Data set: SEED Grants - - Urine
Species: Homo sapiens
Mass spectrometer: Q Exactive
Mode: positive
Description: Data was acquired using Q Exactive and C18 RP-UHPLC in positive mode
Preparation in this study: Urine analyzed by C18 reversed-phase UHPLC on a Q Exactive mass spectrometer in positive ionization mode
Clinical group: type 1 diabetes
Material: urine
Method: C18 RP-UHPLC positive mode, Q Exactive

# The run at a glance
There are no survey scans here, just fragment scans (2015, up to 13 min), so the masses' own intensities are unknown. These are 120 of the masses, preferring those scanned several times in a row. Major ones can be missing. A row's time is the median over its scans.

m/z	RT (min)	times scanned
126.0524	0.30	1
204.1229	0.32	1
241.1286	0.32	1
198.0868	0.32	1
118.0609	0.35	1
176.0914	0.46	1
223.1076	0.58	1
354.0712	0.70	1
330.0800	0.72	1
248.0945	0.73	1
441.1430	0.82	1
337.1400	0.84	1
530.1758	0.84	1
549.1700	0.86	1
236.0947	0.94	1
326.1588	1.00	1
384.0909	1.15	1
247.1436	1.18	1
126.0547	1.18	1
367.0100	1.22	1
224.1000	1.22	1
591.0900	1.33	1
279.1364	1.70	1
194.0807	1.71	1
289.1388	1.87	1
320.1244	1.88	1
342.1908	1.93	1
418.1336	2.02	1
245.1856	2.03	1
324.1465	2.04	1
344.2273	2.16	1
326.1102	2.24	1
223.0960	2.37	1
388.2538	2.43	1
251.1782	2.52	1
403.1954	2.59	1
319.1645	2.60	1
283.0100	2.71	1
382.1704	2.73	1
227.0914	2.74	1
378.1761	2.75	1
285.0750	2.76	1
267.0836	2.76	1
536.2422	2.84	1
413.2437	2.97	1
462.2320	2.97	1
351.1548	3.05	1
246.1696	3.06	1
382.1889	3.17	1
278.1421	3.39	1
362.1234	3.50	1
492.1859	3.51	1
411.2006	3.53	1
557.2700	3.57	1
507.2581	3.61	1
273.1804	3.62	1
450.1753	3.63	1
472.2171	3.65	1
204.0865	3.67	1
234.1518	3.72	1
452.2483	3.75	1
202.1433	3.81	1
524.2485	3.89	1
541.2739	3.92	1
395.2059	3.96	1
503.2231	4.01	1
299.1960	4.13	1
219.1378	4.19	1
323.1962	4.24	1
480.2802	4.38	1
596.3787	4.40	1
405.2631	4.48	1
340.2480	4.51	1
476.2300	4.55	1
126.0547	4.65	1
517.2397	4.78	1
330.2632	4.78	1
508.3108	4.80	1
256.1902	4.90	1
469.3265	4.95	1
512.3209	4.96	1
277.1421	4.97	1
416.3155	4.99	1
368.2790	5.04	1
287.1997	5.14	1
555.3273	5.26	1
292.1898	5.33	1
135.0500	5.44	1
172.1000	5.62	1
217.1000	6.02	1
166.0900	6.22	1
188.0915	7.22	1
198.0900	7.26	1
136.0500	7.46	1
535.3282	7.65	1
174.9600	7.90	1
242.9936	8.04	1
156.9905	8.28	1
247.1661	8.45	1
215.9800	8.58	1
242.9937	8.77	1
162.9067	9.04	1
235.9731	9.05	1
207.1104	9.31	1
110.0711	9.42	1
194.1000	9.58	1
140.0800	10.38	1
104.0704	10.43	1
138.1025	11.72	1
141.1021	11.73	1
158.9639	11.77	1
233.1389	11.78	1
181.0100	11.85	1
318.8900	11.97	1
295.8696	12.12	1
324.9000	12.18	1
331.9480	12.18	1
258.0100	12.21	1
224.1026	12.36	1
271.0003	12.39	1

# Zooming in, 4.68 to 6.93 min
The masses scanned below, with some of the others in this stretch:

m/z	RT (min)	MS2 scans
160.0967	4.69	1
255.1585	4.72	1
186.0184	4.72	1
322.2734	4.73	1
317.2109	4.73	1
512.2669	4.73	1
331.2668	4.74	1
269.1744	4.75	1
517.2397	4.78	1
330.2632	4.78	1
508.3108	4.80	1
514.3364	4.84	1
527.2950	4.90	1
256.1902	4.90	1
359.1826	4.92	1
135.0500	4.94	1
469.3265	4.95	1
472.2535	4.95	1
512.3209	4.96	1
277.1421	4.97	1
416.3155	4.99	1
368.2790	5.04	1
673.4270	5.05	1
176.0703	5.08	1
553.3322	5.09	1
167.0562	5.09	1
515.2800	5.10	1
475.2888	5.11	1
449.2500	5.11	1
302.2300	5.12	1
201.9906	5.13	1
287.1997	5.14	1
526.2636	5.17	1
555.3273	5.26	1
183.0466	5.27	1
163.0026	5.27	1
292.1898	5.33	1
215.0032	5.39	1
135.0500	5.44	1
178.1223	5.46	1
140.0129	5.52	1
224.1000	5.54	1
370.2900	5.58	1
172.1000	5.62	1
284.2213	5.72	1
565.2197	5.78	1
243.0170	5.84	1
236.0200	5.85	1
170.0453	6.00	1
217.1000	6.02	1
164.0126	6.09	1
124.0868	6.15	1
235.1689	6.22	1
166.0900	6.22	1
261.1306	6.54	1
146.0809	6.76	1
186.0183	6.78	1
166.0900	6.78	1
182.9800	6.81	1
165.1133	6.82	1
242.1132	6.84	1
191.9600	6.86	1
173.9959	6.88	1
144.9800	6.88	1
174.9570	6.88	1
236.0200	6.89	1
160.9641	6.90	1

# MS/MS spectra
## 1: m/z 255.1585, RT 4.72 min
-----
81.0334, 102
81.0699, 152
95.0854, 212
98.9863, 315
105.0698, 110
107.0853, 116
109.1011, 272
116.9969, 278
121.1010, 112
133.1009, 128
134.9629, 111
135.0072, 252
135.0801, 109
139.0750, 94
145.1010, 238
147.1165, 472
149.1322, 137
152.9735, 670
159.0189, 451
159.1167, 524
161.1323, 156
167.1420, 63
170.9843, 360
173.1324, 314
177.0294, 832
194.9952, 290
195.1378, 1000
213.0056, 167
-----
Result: C14H23O4+; most likely C14H22O4 as [M+H]+. No structure assigned. Estimated probability 0.84.
Fragment ions:
- m/z 195.1378 C12H19O2+ (C2H4O2 lost)
- m/z 173.1324 C13H17+
- m/z 167.1420 C11H19O+ (C3H4O3 lost)
- m/z 161.1323 C12H17+ (C2H6O4 lost)
- m/z 159.1167 C12H15+
- m/z 149.1322 C11H17+
- m/z 147.1165 C11H15+
- m/z 145.1010 C11H13+
- m/z 139.0750 C8H11O2+
- m/z 135.0801 C9H11O+
- m/z 133.1009 C10H13+
- m/z 121.1010 C9H13+
- m/z 109.1011 C8H13+
- m/z 107.0853 C8H11+
- m/z 105.0698 C8H9+
- m/z 95.0854 C7H11+
- m/z 81.0699 C6H9+
- m/z 81.0334 C5H5O+

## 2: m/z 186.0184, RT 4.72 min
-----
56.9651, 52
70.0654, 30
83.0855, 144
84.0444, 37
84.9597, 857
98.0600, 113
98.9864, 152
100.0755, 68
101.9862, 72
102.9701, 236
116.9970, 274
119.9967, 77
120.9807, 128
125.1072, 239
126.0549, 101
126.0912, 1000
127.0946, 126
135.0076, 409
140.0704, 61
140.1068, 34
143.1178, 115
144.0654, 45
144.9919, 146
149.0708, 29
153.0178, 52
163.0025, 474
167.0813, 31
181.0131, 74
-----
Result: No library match. No formula scored well.

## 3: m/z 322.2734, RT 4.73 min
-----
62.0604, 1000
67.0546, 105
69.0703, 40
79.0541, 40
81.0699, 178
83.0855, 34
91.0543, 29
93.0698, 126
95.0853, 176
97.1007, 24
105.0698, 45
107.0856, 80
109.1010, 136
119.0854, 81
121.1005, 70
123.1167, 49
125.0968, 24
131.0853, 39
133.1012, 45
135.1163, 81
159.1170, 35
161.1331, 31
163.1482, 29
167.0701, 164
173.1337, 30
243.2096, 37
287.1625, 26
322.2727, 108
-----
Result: A weak lead: NAE 18:3, C20H35NO2, [M+H]+. Estimated probability 0.96.
Fragment ions:
- m/z 322.2727 C20H36NO2+ (precursor)
- m/z 135.1163 C10H15+
- m/z 133.1012 C10H13+
- m/z 123.1167 C9H15+
- m/z 121.1005 C9H13+
- m/z 119.0854 C9H11+
- m/z 109.1010 C8H13+
- m/z 107.0856 C8H11+
- m/z 105.0698 C8H9+
- m/z 95.0853 C7H11+
- m/z 93.0698 C7H9+
- m/z 81.0699 C6H9+
- m/z 79.0541 C6H7+
- m/z 69.0703 C5H9+
- m/z 67.0546 C5H7+
- m/z 62.0604 C2H8NO+

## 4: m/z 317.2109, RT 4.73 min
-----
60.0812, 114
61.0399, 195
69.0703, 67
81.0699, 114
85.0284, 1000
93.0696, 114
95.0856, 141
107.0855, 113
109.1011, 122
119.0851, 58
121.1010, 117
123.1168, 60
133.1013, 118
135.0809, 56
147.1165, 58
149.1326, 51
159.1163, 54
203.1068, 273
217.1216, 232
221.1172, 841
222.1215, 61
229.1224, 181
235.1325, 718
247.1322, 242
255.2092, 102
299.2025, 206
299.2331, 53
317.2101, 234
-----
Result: Composition C20H29O3+; not identified further. Estimated probability 1.00.
Fragment ions:
- m/z 317.2101 C20H29O3+ (precursor)
- m/z 247.1322 C15H19O3+ (C5H10 lost)
- m/z 235.1325 C14H19O3+ (C6H10 lost)
- m/z 229.1224 C15H17O2+ (C5H12O lost)
- m/z 221.1172 C13H17O3+ (C7H12 lost)
- m/z 217.1216 C14H17O2+
- m/z 203.1068 C13H15O2+
- m/z 159.1163 C12H15+
- m/z 149.1326 C11H17+
- m/z 147.1165 C11H15+
- m/z 135.0809 C9H11O+
- m/z 133.1013 C10H13+
- m/z 123.1168 C9H15+
- m/z 121.1010 C9H13+
- m/z 119.0851 C9H11+
- m/z 109.1011 C8H13+
- m/z 107.0855 C8H11+
- m/z 95.0856 C7H11+
- m/z 93.0696 C7H9+
- m/z 85.0284 C4H5O2+
- m/z 81.0699 C6H9+
- m/z 69.0703 C5H9+

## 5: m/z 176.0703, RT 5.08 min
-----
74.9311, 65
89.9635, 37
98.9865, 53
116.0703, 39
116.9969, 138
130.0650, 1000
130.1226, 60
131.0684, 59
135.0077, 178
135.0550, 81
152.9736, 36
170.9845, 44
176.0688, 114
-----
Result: Tentatively Indole-3-acetic acid, O=C(O)Cc1c[nH]c2ccccc12 (C10H9NO2, [M+H]+). Estimated probability 0.56.
Structure candidates for C10H9NO2 [M+H]+, most likely first:
- Indole-3-acetic acid, O=C(O)Cc1c[nH]c2ccccc12 56%
- other 44%
Fragment ions:
- m/z 176.0688 C10H10NO2+ (precursor)
- m/z 130.0650 C9H8N+ (CH2O2 lost)

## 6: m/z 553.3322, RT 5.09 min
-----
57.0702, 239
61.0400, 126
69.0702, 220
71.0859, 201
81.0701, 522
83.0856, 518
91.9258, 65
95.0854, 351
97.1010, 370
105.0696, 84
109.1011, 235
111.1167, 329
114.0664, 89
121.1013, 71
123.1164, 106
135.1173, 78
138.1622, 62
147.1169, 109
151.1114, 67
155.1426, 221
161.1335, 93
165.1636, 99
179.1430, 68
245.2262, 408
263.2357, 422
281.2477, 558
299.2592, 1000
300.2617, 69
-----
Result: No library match. No formula scored well. Low-mass fragments fit 165.1636 C12H21+, 151.1114 C10H15O+, 147.1169 C11H15+, 135.1173 C10H15+, 123.1164 C9H15+, 121.1013 C9H13+, 114.0664 C4H8N3O+, 111.1167 C8H15+, 109.1011 C8H13+, 105.0696 C8H9+, 97.1010 C7H13+, 95.0854 C7H11+, 83.0856 C6H11+, 81.0701 C6H9+, 71.0859 C5H11+, 69.0702 C5H9+, 57.0702 C4H9+.

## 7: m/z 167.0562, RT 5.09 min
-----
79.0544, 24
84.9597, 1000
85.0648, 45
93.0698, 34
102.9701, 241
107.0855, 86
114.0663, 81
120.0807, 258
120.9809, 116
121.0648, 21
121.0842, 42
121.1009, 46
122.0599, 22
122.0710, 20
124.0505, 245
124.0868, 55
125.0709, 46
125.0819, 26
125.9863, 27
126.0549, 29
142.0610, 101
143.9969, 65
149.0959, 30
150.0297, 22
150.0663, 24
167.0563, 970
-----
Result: C6H7N4O2+; most likely C6H6N4O2 as [M+H]+. No structure assigned. Some main peaks are unassigned, so the spectrum may be mixed.

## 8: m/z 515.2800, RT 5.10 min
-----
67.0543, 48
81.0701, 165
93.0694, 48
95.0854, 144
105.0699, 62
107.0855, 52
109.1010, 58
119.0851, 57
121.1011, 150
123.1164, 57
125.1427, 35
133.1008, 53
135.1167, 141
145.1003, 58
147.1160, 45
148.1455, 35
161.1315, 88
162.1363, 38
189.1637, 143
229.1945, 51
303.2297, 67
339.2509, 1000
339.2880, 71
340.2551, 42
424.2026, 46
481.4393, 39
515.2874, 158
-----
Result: C24H44NaO10+; most likely C24H44O10 as [M+Na]+. No structure assigned. Another ion of the same compound would help confirm this. Estimated probability 0.79.
Fragment ions:
- m/z 515.2874 C24H44NaO10+ (precursor)
- m/z 339.2509 C18H36NaO4+
- m/z 303.2297 C18H32NaO2+
- m/z 229.1945 C17H25+
- m/z 189.1637 C14H21+
- m/z 161.1315 C12H17+
- m/z 147.1160 C11H15+
- m/z 145.1003 C11H13+
- m/z 135.1167 C10H15+
- m/z 133.1008 C10H13+
- m/z 123.1164 C9H15+
- m/z 121.1011 C9H13+
- m/z 119.0851 C9H11+
- m/z 109.1010 C8H13+
- m/z 107.0855 C8H11+
- m/z 105.0699 C8H9+
- m/z 95.0854 C7H11+
- m/z 93.0694 C7H9+
- m/z 81.0701 C6H9+
- m/z 67.0543 C5H7+

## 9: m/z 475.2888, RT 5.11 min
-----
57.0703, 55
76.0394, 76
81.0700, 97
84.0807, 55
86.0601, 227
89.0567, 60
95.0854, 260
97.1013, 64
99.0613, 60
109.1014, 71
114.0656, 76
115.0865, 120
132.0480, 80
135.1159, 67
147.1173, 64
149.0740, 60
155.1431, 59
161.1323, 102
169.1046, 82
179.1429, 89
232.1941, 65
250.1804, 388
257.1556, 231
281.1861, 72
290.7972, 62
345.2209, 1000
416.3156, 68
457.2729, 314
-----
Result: Best ion formula, uncertain: C24H43O9+. A better scan would help confirm this. Some main peaks are unassigned, so the spectrum may be mixed.

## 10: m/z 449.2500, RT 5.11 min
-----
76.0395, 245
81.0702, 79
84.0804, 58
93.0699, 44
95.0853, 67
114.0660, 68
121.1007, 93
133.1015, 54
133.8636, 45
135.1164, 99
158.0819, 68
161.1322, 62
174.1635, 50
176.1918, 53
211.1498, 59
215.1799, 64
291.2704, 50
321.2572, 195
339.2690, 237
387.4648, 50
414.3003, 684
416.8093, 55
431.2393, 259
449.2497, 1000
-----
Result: Composition C23H38NaO7+; not identified further. A better scan would help confirm this.

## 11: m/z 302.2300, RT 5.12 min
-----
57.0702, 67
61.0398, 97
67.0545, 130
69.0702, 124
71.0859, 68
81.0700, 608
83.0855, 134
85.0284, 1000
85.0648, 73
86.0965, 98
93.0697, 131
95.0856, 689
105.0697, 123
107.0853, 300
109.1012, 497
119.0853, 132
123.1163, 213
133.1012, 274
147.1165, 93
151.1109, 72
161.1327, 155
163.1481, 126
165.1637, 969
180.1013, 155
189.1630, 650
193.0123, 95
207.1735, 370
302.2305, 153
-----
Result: Best ion formula, uncertain: C16H32NO4+. Estimated probability 0.72.
Fragment ions:
- m/z 302.2305 C16H32NO4+ (precursor)
- m/z 207.1735 C14H23O+
- m/z 189.1630 C14H21+
- m/z 165.1637 C12H21+
- m/z 163.1481 C12H19+
- m/z 161.1327 C12H17+
- m/z 151.1109 C10H15O+
- m/z 147.1165 C11H15+
- m/z 133.1012 C10H13+
- m/z 123.1163 C9H15+
- m/z 119.0853 C9H11+
- m/z 109.1012 C8H13+
- m/z 107.0853 C8H11+
- m/z 105.0697 C8H9+
- m/z 95.0856 C7H11+
- m/z 93.0697 C7H9+
- m/z 86.0965 C5H12N+
- m/z 85.0648 C5H9O+
- m/z 85.0284 C4H5O2+
- m/z 83.0855 C6H11+
- m/z 81.0700 C6H9+
- m/z 71.0859 C5H11+
- m/z 69.0702 C5H9+
- m/z 67.0545 C5H7+
- m/z 57.0702 C4H9+

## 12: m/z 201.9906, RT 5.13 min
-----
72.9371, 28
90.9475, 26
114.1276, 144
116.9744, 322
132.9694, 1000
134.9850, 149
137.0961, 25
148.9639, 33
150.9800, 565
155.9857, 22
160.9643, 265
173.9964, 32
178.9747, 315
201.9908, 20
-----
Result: Likely inorganic or metal-containing ion. Estimated probability 0.80.

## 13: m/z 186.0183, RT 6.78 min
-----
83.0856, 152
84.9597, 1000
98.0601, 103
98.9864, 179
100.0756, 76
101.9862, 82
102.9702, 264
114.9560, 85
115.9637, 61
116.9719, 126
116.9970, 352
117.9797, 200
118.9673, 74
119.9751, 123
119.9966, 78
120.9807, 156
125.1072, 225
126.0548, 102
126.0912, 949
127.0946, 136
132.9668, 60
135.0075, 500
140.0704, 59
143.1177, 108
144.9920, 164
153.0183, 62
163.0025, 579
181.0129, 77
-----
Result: Likely inorganic or metal-containing ion. A better scan would help confirm this. Estimated probability 0.78.

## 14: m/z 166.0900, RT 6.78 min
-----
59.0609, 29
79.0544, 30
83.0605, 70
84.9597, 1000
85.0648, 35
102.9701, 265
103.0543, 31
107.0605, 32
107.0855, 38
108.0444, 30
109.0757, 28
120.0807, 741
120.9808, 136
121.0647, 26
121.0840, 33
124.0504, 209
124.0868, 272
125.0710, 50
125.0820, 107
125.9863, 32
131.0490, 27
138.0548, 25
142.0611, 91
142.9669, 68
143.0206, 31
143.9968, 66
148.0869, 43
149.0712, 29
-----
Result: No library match. No formula scored well.

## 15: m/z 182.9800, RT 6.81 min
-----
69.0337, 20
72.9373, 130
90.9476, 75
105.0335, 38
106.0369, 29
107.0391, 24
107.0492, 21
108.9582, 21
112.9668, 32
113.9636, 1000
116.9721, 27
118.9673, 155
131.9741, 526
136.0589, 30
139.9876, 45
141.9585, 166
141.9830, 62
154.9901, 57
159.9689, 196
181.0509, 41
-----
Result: Likely inorganic or metal-containing ion. Estimated probability 0.80.

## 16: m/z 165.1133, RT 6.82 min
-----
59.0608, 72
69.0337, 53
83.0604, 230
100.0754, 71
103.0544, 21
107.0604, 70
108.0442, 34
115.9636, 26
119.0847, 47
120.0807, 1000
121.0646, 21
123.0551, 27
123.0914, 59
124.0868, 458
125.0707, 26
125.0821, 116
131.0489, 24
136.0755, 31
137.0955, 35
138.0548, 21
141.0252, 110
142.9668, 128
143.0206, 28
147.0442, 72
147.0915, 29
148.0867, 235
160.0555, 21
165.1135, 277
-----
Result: Composition C8H13N4+; not identified further.

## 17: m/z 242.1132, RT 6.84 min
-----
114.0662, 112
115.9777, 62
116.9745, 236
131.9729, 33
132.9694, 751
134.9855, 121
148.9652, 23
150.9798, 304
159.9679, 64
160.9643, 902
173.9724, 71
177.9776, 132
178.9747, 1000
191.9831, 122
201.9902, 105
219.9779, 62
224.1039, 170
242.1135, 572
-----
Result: Likely inorganic or metal-containing ion. Estimated probability 0.80.

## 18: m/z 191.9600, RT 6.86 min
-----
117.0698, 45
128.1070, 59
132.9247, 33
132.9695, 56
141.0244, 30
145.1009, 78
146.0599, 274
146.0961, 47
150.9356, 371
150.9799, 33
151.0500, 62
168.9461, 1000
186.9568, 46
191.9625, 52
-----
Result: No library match. No formula scored well.

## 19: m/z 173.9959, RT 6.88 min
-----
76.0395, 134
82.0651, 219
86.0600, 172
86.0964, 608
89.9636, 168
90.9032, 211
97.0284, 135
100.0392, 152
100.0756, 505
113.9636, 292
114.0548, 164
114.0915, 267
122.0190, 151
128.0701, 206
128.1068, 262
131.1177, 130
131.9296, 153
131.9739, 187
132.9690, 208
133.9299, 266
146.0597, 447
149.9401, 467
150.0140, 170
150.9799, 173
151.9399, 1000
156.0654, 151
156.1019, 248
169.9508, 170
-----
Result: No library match. No formula scored well. Low-mass fragments fit 97.0284 C5H5O2+.

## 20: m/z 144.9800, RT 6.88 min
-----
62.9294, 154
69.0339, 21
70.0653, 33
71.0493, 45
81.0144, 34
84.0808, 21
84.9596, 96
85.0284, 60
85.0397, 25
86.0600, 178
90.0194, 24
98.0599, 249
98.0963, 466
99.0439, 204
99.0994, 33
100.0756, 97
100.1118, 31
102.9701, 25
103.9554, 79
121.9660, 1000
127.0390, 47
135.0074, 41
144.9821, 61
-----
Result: Likely inorganic or metal-containing ion. A better scan would help confirm this. Estimated probability 0.78.

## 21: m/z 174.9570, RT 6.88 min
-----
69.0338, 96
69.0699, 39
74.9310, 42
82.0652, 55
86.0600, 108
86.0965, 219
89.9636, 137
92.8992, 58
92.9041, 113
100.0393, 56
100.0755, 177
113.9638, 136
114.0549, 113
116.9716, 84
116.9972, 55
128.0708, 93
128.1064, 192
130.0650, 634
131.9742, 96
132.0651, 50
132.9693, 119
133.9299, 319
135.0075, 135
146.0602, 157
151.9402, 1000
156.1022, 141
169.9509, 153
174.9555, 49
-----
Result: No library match. No formula scored well.

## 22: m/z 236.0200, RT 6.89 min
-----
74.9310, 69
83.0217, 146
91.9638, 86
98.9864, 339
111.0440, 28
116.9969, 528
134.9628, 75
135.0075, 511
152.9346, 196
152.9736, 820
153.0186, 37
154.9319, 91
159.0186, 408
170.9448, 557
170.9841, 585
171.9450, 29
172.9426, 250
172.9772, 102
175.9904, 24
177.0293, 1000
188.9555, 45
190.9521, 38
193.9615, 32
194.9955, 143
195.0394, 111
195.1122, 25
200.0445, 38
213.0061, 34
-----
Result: Likely inorganic or metal-containing ion. Estimated probability 0.80.

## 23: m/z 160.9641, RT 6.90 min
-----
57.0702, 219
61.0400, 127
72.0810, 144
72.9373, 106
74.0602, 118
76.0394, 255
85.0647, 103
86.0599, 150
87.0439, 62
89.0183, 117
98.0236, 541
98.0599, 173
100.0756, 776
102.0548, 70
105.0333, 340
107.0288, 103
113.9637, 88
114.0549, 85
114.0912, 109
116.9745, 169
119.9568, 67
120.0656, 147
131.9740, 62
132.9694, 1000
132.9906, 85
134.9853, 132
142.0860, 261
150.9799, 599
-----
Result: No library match. No formula scored well. Mass differences fit CO to 132.9694, CO2 to 116.9745.

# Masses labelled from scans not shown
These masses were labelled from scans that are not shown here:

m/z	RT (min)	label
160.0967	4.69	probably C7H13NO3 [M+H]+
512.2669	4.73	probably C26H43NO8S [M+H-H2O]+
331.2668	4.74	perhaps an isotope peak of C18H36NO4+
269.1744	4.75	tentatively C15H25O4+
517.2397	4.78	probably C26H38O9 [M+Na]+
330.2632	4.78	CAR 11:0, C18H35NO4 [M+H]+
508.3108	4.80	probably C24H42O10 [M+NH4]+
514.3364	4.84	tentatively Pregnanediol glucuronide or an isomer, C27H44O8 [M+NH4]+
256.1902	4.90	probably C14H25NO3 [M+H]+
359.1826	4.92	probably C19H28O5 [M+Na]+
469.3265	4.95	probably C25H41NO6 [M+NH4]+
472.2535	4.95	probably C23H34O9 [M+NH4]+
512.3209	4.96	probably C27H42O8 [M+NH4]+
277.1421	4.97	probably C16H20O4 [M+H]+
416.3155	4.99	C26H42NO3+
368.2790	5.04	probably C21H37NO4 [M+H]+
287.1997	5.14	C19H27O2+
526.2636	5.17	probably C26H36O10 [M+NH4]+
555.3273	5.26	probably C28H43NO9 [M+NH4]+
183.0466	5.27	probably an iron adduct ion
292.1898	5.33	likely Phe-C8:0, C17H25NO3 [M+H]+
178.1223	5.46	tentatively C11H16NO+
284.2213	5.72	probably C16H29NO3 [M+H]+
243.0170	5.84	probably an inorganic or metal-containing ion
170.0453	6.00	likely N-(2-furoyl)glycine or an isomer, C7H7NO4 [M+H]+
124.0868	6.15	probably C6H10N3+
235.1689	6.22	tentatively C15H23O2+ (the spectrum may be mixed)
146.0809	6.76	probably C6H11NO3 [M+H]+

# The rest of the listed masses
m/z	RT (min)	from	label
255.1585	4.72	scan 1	probably C14H22O4 [M+H]+
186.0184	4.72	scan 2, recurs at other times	unlabelled (perhaps background, or a peak's tail)
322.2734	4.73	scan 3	tentatively NAE 18:3, C20H35NO2 [M+H]+
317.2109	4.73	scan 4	C20H29O3+
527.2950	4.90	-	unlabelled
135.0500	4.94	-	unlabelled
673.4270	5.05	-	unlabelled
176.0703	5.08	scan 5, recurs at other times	tentatively Indole-3-acetic acid, C10H9NO2 [M+H]+ (perhaps background, or a peak's tail)
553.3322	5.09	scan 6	unlabelled
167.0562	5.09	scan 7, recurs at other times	probably C6H6N4O2 [M+H]+ (the spectrum may be mixed) (perhaps background, or a peak's tail)
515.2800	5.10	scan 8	probably C24H44O10 [M+Na]+
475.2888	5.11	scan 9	tentatively C24H43O9+ (the spectrum may be mixed)
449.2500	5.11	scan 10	probably C23H38NaO7+
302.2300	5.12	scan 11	tentatively C16H32NO4+
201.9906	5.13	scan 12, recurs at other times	probably an inorganic or metal-containing ion (perhaps background, or a peak's tail)
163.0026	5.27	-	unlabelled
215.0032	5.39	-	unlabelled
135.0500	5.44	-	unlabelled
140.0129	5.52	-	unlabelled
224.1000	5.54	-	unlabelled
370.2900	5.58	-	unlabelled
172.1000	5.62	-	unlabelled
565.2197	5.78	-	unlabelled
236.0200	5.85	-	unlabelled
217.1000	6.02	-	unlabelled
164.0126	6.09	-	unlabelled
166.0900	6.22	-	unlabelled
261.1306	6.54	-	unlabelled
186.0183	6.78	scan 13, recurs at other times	probably an inorganic or metal-containing ion (perhaps background, or a peak's tail)
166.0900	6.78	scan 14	unlabelled
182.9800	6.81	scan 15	probably an inorganic or metal-containing ion
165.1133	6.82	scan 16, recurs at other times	probably C8H13N4+ (perhaps background, or a peak's tail)
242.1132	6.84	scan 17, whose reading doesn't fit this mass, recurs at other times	unlabelled (perhaps background, or a peak's tail)
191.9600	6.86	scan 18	unlabelled
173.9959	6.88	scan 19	unlabelled
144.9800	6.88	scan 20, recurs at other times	probably an inorganic or metal-containing ion (perhaps background, or a peak's tail)
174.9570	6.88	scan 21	unlabelled
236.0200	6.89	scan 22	probably an inorganic or metal-containing ion
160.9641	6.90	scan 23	unlabelled